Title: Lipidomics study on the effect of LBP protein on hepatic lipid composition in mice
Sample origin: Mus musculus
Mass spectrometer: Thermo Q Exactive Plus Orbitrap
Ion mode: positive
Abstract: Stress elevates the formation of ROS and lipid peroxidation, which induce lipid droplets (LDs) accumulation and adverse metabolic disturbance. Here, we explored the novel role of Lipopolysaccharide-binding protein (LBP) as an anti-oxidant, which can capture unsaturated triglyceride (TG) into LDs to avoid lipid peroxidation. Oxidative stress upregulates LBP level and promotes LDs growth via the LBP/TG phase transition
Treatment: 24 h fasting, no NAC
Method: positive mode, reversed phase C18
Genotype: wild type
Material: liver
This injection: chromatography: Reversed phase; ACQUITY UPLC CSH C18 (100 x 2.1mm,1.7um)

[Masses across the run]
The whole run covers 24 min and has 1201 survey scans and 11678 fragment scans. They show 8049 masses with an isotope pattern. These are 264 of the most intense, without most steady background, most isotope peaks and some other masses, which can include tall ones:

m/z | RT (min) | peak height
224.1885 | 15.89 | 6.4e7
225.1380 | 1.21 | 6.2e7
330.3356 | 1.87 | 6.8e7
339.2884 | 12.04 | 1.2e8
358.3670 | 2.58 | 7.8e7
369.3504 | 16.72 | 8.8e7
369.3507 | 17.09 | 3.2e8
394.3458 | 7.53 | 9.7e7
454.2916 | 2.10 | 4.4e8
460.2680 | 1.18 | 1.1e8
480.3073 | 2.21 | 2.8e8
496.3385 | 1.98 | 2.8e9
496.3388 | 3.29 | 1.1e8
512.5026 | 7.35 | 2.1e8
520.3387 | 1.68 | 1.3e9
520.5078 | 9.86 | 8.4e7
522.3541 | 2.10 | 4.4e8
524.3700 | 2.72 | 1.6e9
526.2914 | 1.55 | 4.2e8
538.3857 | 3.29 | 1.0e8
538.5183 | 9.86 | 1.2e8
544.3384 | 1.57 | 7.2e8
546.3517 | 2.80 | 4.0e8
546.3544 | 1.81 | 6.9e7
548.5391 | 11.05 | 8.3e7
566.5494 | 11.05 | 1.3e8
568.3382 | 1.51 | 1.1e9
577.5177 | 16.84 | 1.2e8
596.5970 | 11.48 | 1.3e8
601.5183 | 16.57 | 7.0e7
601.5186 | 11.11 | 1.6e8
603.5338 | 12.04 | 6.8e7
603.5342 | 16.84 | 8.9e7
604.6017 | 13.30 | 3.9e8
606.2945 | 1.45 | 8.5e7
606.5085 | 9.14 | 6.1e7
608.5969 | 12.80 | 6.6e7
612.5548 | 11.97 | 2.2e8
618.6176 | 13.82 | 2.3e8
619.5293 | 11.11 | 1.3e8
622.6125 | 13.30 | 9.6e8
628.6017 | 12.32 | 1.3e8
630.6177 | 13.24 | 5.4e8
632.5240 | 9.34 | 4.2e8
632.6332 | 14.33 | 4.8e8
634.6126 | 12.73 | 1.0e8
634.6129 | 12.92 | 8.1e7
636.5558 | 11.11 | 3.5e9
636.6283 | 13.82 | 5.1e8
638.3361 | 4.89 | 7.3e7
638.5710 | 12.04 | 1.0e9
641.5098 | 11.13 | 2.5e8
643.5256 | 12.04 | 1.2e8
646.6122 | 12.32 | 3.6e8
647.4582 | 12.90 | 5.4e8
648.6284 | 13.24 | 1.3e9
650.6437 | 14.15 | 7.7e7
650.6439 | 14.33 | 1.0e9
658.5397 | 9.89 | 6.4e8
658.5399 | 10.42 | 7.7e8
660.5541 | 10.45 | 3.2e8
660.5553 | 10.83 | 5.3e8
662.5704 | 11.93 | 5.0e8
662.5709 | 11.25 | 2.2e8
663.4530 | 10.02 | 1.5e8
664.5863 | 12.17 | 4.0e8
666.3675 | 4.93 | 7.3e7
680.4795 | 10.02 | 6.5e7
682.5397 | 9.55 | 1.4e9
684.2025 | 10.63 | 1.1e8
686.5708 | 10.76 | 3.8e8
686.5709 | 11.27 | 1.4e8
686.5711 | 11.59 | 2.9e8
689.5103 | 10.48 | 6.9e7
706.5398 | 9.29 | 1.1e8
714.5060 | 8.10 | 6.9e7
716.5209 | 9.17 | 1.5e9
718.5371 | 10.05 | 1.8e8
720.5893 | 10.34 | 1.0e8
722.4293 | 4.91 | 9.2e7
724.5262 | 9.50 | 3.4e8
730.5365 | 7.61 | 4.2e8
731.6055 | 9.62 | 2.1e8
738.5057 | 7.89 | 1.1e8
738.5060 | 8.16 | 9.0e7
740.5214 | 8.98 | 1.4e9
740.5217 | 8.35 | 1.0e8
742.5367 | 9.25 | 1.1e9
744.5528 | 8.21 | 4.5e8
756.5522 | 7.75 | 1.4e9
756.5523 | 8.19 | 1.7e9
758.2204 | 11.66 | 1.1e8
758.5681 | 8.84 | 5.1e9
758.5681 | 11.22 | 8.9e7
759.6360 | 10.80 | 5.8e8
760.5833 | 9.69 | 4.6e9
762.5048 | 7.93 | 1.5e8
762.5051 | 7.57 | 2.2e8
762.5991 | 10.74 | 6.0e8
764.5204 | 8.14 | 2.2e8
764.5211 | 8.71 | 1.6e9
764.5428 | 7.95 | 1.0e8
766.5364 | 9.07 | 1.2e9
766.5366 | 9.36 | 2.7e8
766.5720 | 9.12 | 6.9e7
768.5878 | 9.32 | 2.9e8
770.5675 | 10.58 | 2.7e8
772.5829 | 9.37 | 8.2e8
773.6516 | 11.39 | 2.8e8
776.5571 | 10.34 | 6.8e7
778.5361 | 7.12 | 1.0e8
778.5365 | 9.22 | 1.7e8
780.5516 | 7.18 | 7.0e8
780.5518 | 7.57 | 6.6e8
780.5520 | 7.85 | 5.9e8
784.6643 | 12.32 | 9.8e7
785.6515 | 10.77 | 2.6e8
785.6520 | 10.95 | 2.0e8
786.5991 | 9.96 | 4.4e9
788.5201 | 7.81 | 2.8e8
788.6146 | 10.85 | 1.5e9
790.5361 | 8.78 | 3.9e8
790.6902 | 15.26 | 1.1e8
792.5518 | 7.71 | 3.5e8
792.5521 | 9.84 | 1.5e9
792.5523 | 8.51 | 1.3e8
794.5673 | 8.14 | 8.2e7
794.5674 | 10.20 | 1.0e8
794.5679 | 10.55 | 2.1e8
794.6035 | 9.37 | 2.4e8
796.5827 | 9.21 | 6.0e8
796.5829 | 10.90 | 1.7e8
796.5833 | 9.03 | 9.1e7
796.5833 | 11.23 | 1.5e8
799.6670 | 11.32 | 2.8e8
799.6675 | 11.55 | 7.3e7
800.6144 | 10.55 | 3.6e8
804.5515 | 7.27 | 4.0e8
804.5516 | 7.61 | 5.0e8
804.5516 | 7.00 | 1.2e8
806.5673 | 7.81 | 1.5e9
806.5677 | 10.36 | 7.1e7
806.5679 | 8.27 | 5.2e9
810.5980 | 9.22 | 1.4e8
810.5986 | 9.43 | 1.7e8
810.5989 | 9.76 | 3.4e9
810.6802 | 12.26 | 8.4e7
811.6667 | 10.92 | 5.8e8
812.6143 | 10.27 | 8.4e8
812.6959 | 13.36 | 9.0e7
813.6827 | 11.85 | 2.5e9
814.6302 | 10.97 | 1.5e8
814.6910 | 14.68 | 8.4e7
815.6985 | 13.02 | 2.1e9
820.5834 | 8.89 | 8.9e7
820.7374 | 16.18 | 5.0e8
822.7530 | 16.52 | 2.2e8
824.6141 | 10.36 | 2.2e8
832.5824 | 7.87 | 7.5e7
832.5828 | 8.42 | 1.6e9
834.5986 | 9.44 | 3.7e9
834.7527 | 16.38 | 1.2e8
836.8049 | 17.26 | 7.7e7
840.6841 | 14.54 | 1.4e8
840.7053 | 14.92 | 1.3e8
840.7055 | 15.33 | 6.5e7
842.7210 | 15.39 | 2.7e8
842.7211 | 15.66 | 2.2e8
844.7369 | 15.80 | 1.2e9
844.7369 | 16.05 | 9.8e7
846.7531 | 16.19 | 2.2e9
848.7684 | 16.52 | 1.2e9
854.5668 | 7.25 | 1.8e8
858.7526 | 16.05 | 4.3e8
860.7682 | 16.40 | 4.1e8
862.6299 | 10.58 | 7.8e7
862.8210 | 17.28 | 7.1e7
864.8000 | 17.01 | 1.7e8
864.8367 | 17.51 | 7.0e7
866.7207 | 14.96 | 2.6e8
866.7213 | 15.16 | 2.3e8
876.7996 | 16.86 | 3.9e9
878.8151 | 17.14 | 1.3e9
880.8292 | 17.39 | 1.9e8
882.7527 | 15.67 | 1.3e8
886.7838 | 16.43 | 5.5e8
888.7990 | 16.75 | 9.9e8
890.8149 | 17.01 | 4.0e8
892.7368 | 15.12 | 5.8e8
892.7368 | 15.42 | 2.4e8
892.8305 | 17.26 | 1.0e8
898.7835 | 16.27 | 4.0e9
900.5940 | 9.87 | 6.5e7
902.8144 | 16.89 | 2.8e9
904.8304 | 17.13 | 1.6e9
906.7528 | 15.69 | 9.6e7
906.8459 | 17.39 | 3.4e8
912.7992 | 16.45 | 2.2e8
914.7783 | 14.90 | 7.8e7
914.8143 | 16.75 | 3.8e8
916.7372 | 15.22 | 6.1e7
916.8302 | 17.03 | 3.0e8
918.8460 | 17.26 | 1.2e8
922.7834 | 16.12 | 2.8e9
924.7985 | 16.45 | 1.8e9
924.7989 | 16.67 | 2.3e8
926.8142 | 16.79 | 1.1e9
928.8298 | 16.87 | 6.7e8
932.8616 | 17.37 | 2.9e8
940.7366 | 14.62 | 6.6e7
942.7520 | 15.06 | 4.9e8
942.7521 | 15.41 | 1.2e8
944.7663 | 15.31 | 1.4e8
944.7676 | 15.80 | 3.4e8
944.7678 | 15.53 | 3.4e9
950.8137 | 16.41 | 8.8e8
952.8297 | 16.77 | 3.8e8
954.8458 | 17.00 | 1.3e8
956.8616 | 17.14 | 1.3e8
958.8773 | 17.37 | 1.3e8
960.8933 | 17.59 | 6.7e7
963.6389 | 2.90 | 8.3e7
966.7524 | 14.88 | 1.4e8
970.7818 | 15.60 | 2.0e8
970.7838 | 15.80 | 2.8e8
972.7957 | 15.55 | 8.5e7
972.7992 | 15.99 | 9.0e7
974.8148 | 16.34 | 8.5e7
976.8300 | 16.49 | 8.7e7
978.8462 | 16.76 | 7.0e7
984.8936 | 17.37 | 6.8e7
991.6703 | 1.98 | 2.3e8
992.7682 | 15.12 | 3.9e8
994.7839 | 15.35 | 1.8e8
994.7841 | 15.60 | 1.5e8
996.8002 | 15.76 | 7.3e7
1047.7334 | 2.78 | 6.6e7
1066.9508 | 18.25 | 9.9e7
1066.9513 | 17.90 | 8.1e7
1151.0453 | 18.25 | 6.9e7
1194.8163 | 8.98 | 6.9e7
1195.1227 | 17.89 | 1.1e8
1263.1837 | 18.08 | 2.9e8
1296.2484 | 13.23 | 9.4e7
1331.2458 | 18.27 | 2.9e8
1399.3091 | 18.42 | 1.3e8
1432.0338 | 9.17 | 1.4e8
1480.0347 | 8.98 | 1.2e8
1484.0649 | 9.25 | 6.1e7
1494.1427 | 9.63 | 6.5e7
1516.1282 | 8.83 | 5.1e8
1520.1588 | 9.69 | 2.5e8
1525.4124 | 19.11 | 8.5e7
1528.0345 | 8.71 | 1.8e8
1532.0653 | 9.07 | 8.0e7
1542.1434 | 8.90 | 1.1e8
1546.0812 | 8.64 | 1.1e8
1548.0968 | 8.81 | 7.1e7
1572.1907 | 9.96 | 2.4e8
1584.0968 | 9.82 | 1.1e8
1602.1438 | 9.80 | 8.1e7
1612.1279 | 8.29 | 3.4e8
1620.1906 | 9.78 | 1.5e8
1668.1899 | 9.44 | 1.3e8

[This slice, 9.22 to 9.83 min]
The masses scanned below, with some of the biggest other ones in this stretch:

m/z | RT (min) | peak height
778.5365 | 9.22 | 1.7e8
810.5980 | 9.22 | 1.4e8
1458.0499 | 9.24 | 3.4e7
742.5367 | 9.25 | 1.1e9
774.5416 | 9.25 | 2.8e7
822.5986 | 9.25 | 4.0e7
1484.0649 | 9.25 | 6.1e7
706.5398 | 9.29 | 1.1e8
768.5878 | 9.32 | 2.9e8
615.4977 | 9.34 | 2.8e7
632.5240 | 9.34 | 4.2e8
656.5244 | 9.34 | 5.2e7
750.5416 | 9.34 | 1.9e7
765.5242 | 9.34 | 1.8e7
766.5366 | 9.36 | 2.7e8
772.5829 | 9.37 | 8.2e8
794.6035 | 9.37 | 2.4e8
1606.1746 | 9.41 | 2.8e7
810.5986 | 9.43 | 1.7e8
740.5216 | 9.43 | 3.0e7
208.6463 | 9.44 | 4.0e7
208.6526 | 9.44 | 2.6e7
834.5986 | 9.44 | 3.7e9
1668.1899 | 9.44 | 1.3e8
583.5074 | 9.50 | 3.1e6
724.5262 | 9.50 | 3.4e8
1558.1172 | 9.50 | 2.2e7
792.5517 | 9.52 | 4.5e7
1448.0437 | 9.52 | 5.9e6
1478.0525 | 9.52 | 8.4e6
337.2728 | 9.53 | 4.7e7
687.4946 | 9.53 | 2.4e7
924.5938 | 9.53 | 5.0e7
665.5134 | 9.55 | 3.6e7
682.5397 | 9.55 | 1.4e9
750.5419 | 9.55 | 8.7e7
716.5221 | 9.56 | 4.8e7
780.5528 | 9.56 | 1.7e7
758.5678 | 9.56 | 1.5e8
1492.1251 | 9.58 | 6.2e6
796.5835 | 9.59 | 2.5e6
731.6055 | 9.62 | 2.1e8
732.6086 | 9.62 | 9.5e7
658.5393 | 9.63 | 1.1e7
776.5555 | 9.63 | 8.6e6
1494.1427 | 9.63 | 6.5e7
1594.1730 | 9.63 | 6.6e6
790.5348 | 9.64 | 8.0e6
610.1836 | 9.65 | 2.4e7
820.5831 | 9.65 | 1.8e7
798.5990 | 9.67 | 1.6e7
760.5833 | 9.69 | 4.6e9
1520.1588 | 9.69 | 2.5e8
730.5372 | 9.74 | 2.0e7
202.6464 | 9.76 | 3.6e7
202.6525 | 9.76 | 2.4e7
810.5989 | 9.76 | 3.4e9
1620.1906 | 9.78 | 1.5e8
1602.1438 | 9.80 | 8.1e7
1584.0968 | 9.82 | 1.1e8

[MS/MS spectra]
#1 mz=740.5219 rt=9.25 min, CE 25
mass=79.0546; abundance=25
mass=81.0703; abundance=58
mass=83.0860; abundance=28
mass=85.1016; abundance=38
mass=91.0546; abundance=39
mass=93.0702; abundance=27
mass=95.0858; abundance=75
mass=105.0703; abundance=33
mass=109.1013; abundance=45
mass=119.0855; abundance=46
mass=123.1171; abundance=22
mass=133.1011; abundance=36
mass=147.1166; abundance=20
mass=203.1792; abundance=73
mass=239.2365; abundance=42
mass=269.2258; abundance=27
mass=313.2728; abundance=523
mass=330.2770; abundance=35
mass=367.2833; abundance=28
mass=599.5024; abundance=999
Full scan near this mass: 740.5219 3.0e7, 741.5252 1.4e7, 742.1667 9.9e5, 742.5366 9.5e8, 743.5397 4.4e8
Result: Fragments are those of a phosphatidylethanolamine. Mass fits PE 36:4, C41H74NO8P, as [M+H]+.
Peaks:
81.0703: C6H9+
95.0858: C7H11+
109.1013: C8H13+
119.0855: C9H11+
203.1792: C15H23+
239.2365: C16H31O+
599.5024: C39H67O4+

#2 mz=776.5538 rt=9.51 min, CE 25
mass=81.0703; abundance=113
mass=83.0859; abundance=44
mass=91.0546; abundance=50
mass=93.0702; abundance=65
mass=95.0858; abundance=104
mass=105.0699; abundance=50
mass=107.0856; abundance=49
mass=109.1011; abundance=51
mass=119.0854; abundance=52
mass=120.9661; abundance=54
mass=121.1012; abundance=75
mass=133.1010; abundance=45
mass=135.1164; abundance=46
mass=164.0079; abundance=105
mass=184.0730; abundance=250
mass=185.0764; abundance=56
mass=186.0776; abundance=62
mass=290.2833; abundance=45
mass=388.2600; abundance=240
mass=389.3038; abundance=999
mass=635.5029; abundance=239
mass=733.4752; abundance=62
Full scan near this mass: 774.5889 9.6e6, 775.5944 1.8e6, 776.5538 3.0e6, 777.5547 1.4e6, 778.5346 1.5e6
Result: Ion formula probably C45H79NO7P+.

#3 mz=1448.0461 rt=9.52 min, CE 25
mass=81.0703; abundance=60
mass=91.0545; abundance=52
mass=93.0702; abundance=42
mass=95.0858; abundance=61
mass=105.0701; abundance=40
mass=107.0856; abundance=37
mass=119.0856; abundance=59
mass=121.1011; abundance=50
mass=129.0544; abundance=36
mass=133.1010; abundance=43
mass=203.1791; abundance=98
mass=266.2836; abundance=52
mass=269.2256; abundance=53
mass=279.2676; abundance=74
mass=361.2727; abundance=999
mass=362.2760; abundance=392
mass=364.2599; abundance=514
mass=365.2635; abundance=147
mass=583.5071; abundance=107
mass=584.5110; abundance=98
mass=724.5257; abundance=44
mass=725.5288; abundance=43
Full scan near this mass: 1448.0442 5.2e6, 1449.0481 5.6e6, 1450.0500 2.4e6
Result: A weak lead: PE O-36:5, C41H74NO7P, [2M+H]+. Another ion of the same compound would help confirm this.
Peaks:
81.0703: C6H9+
91.0545: C7H7+
93.0702: C7H9+
95.0858: C7H11+
105.0701: C8H9+
119.0856: C9H11+
121.1011: C9H13+
133.1010: C10H13+
203.1791: C15H23+
266.2836: C18H36N+
279.2676: C19H35O+
361.2727: C23H37O3+
364.2599: C22H36O4+•

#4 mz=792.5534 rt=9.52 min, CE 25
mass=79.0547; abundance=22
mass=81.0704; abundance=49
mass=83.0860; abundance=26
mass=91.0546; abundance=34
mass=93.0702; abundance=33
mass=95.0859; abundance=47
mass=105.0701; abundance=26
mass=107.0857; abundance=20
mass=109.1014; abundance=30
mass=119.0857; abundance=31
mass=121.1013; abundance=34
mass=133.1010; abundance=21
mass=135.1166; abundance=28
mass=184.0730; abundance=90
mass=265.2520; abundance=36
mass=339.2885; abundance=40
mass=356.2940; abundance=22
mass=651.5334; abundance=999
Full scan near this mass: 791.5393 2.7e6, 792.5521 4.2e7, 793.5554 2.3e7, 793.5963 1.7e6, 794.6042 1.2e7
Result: Composition C45H79NO8P+; not identified further.

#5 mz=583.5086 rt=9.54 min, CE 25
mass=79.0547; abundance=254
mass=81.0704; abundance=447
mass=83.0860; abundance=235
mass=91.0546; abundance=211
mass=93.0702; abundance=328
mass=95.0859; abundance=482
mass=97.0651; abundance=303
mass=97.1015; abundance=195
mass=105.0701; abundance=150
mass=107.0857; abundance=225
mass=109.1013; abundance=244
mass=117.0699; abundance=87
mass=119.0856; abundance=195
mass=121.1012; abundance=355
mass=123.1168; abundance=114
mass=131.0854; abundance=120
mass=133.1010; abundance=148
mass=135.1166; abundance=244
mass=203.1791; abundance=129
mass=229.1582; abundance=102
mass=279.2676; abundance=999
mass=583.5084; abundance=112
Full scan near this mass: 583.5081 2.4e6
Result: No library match. Formula candidates: C39H67O3+, score 0.76. Top candidate: [M+H]+ of C39H66O3. Assuming C39H67O3+: fragment formulas: 279.2676 C19H35O+, 229.1582 C16H21O+, 203.1791 C15H23+, 135.1166 C10H15+, 133.1010 C10H13+, 131.0854 C10H11+, 123.1168 C9H15+, 121.1012 C9H13+, 119.0856 C9H11+, 117.0699 C9H9+, 109.1013 C8H13+, 107.0857 C8H11+, 105.0701 C8H9+, 97.1015 C7H13+, 97.0651 C6H9O+, 95.0859 C7H11+, 93.0702 C7H9+, 91.0546 C7H7+, 83.0860 C6H11+, 81.0704 C6H9+, 79.0547 C6H7+.

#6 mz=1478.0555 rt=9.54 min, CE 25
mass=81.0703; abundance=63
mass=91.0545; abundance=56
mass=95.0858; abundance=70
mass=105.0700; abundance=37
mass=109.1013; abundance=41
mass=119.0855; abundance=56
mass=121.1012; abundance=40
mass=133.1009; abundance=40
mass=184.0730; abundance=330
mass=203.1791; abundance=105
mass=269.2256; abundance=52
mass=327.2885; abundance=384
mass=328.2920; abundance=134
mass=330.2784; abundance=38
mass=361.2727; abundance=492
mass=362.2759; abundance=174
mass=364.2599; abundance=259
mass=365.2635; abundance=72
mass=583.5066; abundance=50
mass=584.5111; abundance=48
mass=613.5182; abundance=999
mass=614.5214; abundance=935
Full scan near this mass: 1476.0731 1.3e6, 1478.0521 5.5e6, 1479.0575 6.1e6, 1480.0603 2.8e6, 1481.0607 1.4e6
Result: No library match. No formula scored well. Small ions: 119.0855 C9H11+, 95.0858 C7H11+, 91.0545 C7H7+, 81.0703 C6H9+.

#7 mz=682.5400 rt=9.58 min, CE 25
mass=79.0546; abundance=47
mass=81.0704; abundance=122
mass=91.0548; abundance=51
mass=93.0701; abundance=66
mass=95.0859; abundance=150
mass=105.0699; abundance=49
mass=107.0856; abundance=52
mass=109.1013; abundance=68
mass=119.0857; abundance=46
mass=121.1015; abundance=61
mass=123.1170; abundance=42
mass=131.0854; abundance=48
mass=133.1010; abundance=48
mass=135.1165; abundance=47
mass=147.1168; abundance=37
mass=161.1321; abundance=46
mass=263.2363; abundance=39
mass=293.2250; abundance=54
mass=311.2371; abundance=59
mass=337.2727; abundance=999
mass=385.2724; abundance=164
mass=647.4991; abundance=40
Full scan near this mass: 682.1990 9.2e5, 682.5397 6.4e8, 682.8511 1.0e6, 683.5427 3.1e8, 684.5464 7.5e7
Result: Composition C43H72NO5+; not identified further.

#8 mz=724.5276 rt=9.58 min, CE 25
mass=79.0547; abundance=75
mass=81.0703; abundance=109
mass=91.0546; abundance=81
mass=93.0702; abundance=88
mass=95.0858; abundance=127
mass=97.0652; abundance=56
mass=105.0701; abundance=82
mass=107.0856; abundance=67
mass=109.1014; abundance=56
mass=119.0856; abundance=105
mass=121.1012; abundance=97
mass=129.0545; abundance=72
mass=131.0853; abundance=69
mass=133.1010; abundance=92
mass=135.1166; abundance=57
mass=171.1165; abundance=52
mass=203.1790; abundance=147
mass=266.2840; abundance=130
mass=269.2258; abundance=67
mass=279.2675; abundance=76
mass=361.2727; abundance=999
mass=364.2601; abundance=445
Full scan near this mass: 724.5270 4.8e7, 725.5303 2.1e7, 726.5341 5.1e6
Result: Elutes with scan 3, and together they fit one molecule, C41H74NO7P, as [2M+H]+ there and [M+H]+ here. So this ion is probably C41H75NO7P+.
Peaks:
79.0547: C6H7+
81.0703: C6H9+
91.0546: C7H7+
93.0702: C7H9+
95.0858: C7H11+
97.0652: C6H9O+
105.0701: C8H9+
107.0856: C8H11+
109.1014: C8H13+
119.0856: C9H11+
121.1012: C9H13+
129.0545: C6H9O3+
131.0853: C10H11+
133.1010: C10H13+
135.1166: C10H15+
171.1165: C13H15+
203.1790: C15H23+
266.2840: C18H36N+
269.2258: C20H29+
279.2675: C19H35O+
361.2727: C23H37O3+
364.2601: C18H39NO4P+

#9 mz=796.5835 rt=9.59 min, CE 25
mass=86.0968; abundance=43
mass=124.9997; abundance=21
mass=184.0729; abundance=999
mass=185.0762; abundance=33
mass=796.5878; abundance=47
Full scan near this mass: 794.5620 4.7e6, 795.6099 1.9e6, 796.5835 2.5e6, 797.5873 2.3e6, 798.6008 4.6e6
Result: Composition C45H83NO8P+; not identified further. Class: Glycerophospholipids.
Peaks:
86.0968: C5H12N+
184.0729: C5H15NO4P+
796.5878: precursor

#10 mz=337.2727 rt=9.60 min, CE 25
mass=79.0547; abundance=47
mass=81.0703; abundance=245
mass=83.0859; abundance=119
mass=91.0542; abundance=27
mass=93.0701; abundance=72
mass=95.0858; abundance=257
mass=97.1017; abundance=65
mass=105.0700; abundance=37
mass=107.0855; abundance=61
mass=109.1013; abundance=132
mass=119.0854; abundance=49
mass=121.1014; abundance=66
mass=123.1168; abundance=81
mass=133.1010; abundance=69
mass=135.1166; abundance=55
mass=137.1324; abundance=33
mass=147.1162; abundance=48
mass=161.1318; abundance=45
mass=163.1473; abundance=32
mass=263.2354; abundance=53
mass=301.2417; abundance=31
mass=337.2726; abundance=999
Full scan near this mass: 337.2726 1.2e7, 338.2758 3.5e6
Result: Composition C21H37O3+; not identified further. May be an in-source fragment.
Peaks:
79.0547: C6H7+
81.0703: C6H9+
83.0859: C6H11+
91.0542: C7H7+
93.0701: C7H9+
95.0858: C7H11+
97.1017: C7H13+
105.0700: C8H9+
107.0855: C8H11+
109.1013: C8H13+
119.0854: C9H11+
121.1014: C9H13+
123.1168: C9H15+
133.1010: C10H13+
135.1166: C10H15+
137.1324: C10H17+
147.1162: C11H15+
161.1318: C12H17+
337.2726: precursor

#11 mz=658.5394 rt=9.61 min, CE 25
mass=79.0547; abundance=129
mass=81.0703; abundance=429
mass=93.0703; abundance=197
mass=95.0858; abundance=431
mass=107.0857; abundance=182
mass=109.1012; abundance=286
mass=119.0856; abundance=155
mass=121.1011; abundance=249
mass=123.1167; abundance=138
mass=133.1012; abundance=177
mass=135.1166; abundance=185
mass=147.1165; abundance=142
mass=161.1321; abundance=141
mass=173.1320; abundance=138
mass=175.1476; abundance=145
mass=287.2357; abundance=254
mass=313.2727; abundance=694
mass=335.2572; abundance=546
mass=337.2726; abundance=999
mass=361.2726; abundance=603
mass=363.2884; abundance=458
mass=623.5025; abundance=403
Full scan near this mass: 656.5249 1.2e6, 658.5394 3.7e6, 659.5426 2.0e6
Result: Lipid: DG 38:6 (C41H68O5, [M+NH4]+). Sum composition; the individual chains are not resolved.
Peaks:
79.0547: C6H7+
81.0703: C6H9+
93.0703: C7H9+
95.0858: C7H11+
107.0857: C8H11+
109.1012: C8H13+
119.0856: C9H11+
121.1011: C9H13+
123.1167: C9H15+
133.1012: C10H13+
135.1166: C10H15+
147.1165: C11H15+
161.1321: C12H17+
173.1320: C13H17+
175.1476: C13H19+
335.2572: C21H35O3+
363.2884: C23H39O3+
623.5025: C41H67O4+ (loss of H2O + NH3)

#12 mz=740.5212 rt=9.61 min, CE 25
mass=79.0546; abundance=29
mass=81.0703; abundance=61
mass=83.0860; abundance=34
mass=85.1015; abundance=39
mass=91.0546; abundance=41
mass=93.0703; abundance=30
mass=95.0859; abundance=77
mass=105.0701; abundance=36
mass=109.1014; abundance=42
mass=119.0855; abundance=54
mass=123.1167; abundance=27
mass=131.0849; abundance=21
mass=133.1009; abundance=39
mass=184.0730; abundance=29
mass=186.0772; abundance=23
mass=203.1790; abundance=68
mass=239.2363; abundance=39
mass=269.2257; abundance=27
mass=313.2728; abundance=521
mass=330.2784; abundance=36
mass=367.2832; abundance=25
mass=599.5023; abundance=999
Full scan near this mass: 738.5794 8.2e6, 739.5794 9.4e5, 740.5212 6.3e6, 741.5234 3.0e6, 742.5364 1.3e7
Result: Lipid: PE 36:4 (C41H74NO8P, [M+H]+).
Peaks:
81.0703: C6H9+
91.0546: C7H7+
95.0859: C7H11+
109.1014: C8H13+
119.0855: C9H11+
203.1790: C15H23+
599.5023: C39H67O4+

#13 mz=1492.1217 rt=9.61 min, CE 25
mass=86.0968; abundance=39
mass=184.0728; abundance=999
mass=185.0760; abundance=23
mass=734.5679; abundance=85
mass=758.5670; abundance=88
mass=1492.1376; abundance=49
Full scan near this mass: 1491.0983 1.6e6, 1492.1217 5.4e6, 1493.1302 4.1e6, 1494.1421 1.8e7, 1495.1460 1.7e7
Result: Likely the lipid PC 33:1 (C41H80NO8P, [2M+H]+). Another ion of the same compound would help confirm this.
Peaks:
184.0728: C5H15NO4P+
1492.1376: precursor

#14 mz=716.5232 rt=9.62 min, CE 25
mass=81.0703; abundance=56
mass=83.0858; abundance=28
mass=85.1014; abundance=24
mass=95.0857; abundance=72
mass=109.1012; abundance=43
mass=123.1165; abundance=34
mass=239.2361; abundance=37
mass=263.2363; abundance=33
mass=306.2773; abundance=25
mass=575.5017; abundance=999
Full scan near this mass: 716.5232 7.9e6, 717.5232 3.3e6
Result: Fragments are those of a phosphatidylethanolamine. Mass fits PE 34:2, C39H74NO8P, as [M+H]+. Sum composition; the individual chains are not resolved.
Peaks:
81.0703: C6H9+
95.0857: C7H11+
109.1012: C8H13+
575.5017: C37H67O4+

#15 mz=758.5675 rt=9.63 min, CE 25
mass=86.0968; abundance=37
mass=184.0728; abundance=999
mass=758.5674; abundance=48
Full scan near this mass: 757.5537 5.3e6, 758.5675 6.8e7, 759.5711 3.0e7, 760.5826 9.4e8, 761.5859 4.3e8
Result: [M+H]+ of PC 34:2, C42H80NO8P.
Peaks:
184.0728: C5H15NO4P+
758.5674: precursor

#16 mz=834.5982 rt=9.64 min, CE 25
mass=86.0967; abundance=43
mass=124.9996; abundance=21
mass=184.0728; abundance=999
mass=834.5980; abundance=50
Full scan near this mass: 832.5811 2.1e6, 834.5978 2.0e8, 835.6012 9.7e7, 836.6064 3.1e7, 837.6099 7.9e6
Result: Likely formula C48H84NO8P ([M+H]+, ion C48H85NO8P+). Class: Glycerophospholipids.
Peaks:
86.0967: C5H12N+
184.0728: C5H15NO4P+
834.5980: precursor

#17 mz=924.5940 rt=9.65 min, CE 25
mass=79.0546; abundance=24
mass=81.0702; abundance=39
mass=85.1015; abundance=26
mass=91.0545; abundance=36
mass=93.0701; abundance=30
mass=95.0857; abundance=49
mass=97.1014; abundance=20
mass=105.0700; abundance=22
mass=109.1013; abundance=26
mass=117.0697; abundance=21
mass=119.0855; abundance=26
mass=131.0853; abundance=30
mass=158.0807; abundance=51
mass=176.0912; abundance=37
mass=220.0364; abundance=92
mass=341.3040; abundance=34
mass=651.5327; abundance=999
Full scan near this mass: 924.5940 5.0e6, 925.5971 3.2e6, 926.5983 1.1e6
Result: Ion formula probably C50H87NO12P+.
Peaks:
95.0857: C7H11+
158.0807: C7H12NO3+
220.0364: C7H11NO5P+
651.5327: C36H76O7P+

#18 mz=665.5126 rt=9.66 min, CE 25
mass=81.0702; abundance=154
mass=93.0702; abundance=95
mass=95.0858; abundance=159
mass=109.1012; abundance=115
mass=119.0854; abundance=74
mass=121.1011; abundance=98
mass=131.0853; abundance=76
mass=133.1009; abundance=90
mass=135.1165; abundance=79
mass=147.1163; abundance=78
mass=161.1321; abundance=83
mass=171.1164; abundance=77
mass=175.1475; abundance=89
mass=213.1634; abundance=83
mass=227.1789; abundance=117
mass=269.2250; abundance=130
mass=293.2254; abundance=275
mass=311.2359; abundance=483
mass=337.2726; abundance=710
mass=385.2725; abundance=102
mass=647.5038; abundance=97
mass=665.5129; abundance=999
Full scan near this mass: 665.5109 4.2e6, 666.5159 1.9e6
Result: Comes out with scan 7, and the two masses fit one molecule, C43H68O5, as [M+NH4]+ there and [M+H]+ here. That would make the ion C43H69O5+.
Peaks:
81.0702: C6H9+
93.0702: C7H9+
95.0858: C7H11+
109.1012: C8H13+
119.0854: C9H11+
121.1011: C9H13+
131.0853: C10H11+
133.1009: C10H13+
135.1165: C10H15+
147.1163: C11H15+
161.1321: C12H17+
171.1164: C13H15+
175.1475: C13H19+
213.1634: C16H21+
227.1789: C17H23+
647.5038: C43H67O4+ (loss of H2O)
665.5129: precursor

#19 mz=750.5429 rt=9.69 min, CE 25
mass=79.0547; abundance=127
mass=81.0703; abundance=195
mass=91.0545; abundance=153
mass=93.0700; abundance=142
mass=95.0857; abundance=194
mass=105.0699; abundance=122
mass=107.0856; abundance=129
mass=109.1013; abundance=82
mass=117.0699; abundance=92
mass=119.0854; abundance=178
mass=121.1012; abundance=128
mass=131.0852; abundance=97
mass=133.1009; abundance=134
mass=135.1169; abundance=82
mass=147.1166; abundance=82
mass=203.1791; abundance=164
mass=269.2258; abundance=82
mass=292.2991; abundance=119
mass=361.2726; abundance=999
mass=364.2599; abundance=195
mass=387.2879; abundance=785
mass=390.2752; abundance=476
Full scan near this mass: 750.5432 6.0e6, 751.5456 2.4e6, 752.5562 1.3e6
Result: Composition C43H77NO7P+; not identified further.

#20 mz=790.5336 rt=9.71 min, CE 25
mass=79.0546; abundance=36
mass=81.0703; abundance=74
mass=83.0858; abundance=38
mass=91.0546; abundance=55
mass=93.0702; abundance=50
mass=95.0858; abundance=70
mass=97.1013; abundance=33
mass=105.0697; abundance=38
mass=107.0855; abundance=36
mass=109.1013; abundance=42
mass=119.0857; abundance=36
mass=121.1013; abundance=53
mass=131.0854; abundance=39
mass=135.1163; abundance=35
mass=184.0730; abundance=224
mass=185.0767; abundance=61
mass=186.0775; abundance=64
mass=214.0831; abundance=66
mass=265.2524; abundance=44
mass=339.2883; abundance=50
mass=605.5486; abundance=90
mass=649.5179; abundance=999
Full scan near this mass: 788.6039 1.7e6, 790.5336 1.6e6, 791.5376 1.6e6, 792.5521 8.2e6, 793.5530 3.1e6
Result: Composition C45H77NO8P+; not identified further. This scan alone may not settle the call.

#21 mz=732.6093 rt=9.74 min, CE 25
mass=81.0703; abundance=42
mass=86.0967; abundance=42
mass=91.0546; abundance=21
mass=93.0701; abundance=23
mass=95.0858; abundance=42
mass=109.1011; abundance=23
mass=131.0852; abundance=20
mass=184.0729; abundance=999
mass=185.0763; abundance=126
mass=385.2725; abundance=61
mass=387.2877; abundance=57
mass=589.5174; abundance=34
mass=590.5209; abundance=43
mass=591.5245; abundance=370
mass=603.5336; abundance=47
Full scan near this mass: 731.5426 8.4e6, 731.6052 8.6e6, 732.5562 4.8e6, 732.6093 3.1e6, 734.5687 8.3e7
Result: Composition C41H84N2O6P+; not identified further. Class: Sphingolipids. The selected precursor is its M+1 isotope peak. The spectrum may be mixed.

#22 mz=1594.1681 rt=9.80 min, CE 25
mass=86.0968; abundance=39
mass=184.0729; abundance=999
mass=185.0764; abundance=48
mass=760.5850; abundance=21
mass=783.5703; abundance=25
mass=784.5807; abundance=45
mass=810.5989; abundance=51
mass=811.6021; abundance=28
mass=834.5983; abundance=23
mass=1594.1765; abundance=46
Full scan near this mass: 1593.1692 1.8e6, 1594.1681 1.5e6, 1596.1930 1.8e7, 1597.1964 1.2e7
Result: Likely the lipid PC 36:2 (C44H84NO8P, [2M+Na]+). Another ion of the same compound would help confirm this.

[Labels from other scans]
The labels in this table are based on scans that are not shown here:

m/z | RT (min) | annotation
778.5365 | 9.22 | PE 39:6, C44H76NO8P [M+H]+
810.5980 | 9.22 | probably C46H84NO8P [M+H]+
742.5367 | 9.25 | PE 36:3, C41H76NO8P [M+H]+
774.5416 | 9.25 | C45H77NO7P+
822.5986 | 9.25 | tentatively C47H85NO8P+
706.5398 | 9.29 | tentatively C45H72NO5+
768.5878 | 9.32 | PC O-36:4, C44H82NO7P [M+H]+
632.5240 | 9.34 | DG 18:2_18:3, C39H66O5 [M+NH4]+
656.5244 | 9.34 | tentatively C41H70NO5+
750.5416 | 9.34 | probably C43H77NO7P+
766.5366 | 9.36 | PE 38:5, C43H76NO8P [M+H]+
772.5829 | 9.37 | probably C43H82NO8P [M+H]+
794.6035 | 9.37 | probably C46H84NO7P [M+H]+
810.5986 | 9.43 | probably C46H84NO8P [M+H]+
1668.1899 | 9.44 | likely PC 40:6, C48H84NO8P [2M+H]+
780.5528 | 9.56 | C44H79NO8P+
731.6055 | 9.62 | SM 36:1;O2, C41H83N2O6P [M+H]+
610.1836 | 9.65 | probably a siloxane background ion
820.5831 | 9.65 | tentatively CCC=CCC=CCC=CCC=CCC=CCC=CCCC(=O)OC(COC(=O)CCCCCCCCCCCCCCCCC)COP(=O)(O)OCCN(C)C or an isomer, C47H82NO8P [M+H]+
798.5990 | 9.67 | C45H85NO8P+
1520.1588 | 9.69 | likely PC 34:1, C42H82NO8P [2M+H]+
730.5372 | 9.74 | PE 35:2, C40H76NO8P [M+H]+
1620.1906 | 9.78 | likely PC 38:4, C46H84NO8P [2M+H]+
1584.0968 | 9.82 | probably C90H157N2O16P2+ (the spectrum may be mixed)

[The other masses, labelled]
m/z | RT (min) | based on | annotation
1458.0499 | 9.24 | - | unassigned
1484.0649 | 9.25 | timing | probably [2M+H]+ of the molecule that gives 742.5367 (PE 36:3)
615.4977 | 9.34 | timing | probably [M+H]+ of the molecule that gives 632.5240 (DG 18:2_18:3)
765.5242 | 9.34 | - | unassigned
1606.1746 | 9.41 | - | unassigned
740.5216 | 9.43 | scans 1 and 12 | PE 36:4, C41H74NO8P [M+H]+
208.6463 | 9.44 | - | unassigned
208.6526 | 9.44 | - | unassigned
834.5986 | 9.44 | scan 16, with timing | probably [M+H]+ of the molecule that gives 1668.1899 (likely PC 40:6)
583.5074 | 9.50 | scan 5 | unassigned
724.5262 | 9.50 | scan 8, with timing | probably [M+H]+ of the molecule that gives 1448.0437 (tentatively PE O-36:5)
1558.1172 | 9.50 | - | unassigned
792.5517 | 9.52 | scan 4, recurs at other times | probably C45H79NO8P+ (perhaps background, or a peak's tail)
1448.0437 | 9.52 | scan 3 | tentatively PE O-36:5, C41H74NO7P [2M+H]+
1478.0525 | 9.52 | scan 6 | unassigned
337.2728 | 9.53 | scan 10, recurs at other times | C21H37O3+ (perhaps background, or a peak's tail)
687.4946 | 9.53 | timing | probably [M+Na]+ of the molecule that gives 682.5397 (C43H68O5)
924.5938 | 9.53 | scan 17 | tentatively C50H87NO12P+
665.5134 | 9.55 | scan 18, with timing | probably [M+H]+ of the molecule that gives 682.5397 (C43H68O5)
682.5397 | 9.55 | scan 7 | probably C43H72NO5+, which with 665.5134 and 687.4946 fits [M+NH4]+ of C43H68O5
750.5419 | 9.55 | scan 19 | probably C43H77NO7P+
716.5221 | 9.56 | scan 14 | PE 34:2, C39H74NO8P [M+H]+
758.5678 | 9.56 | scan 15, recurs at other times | PC 34:2, C42H80NO8P [M+H]+ (perhaps background, or a peak's tail)
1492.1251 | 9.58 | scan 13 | likely PC 33:1, C41H80NO8P [2M+H]+
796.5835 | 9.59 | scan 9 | C45H83NO8P+
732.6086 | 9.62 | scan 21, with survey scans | probably an isotope peak of 731.6055
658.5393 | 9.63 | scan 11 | DG 38:6, C41H68O5 [M+NH4]+
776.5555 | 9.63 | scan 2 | tentatively C45H79NO7P+
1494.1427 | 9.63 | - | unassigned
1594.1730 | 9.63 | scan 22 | likely PC 36:2, C44H84NO8P [2M+Na]+
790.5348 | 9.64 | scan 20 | probably C45H77NO8P+
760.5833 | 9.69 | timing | probably [M+H]+ of the molecule that gives 1520.1588 (likely PC 34:1)
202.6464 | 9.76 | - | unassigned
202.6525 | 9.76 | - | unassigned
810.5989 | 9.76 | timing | probably [M+H]+ of the molecule that gives 1620.1906 (likely PC 38:4)
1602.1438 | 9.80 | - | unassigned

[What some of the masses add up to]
- At 9.25 min, 2 masses probably come from one molecule, PE 36:3 (C41H76NO8P): 742.5367 [M+H]+ and 1484.0649 [2M+H]+.
- At 9.34 min, 2 masses probably come from one molecule, DG 18:2_18:3 (C39H66O5): 632.5240 [M+NH4]+ and 615.4977 [M+H]+.
- At 9.44 min, 2 masses probably come from one molecule, likely PC 40:6 (C48H84NO8P): 1668.1899 [2M+H]+ and 834.5986 [M+H]+.
- At 9.52 min, 2 masses probably come from one molecule, tentatively PE O-36:5 (C41H74NO7P): 1448.0437 [2M+H]+ and 724.5262 [M+H]+.
- At 9.55 min, 3 masses probably come from one molecule, C43H68O5: 682.5397 [M+NH4]+, 665.5134 [M+H]+ and 687.4946 [M+Na]+.
- At 9.69 min, 2 masses probably come from one molecule, likely PC 34:1 (C42H82NO8P): 1520.1588 [2M+H]+ and 760.5833 [M+H]+.
- At 9.78 min, 2 masses probably come from one molecule, likely PC 38:4 (C46H84NO8P): 1620.1906 [2M+H]+ and 810.5989 [M+H]+.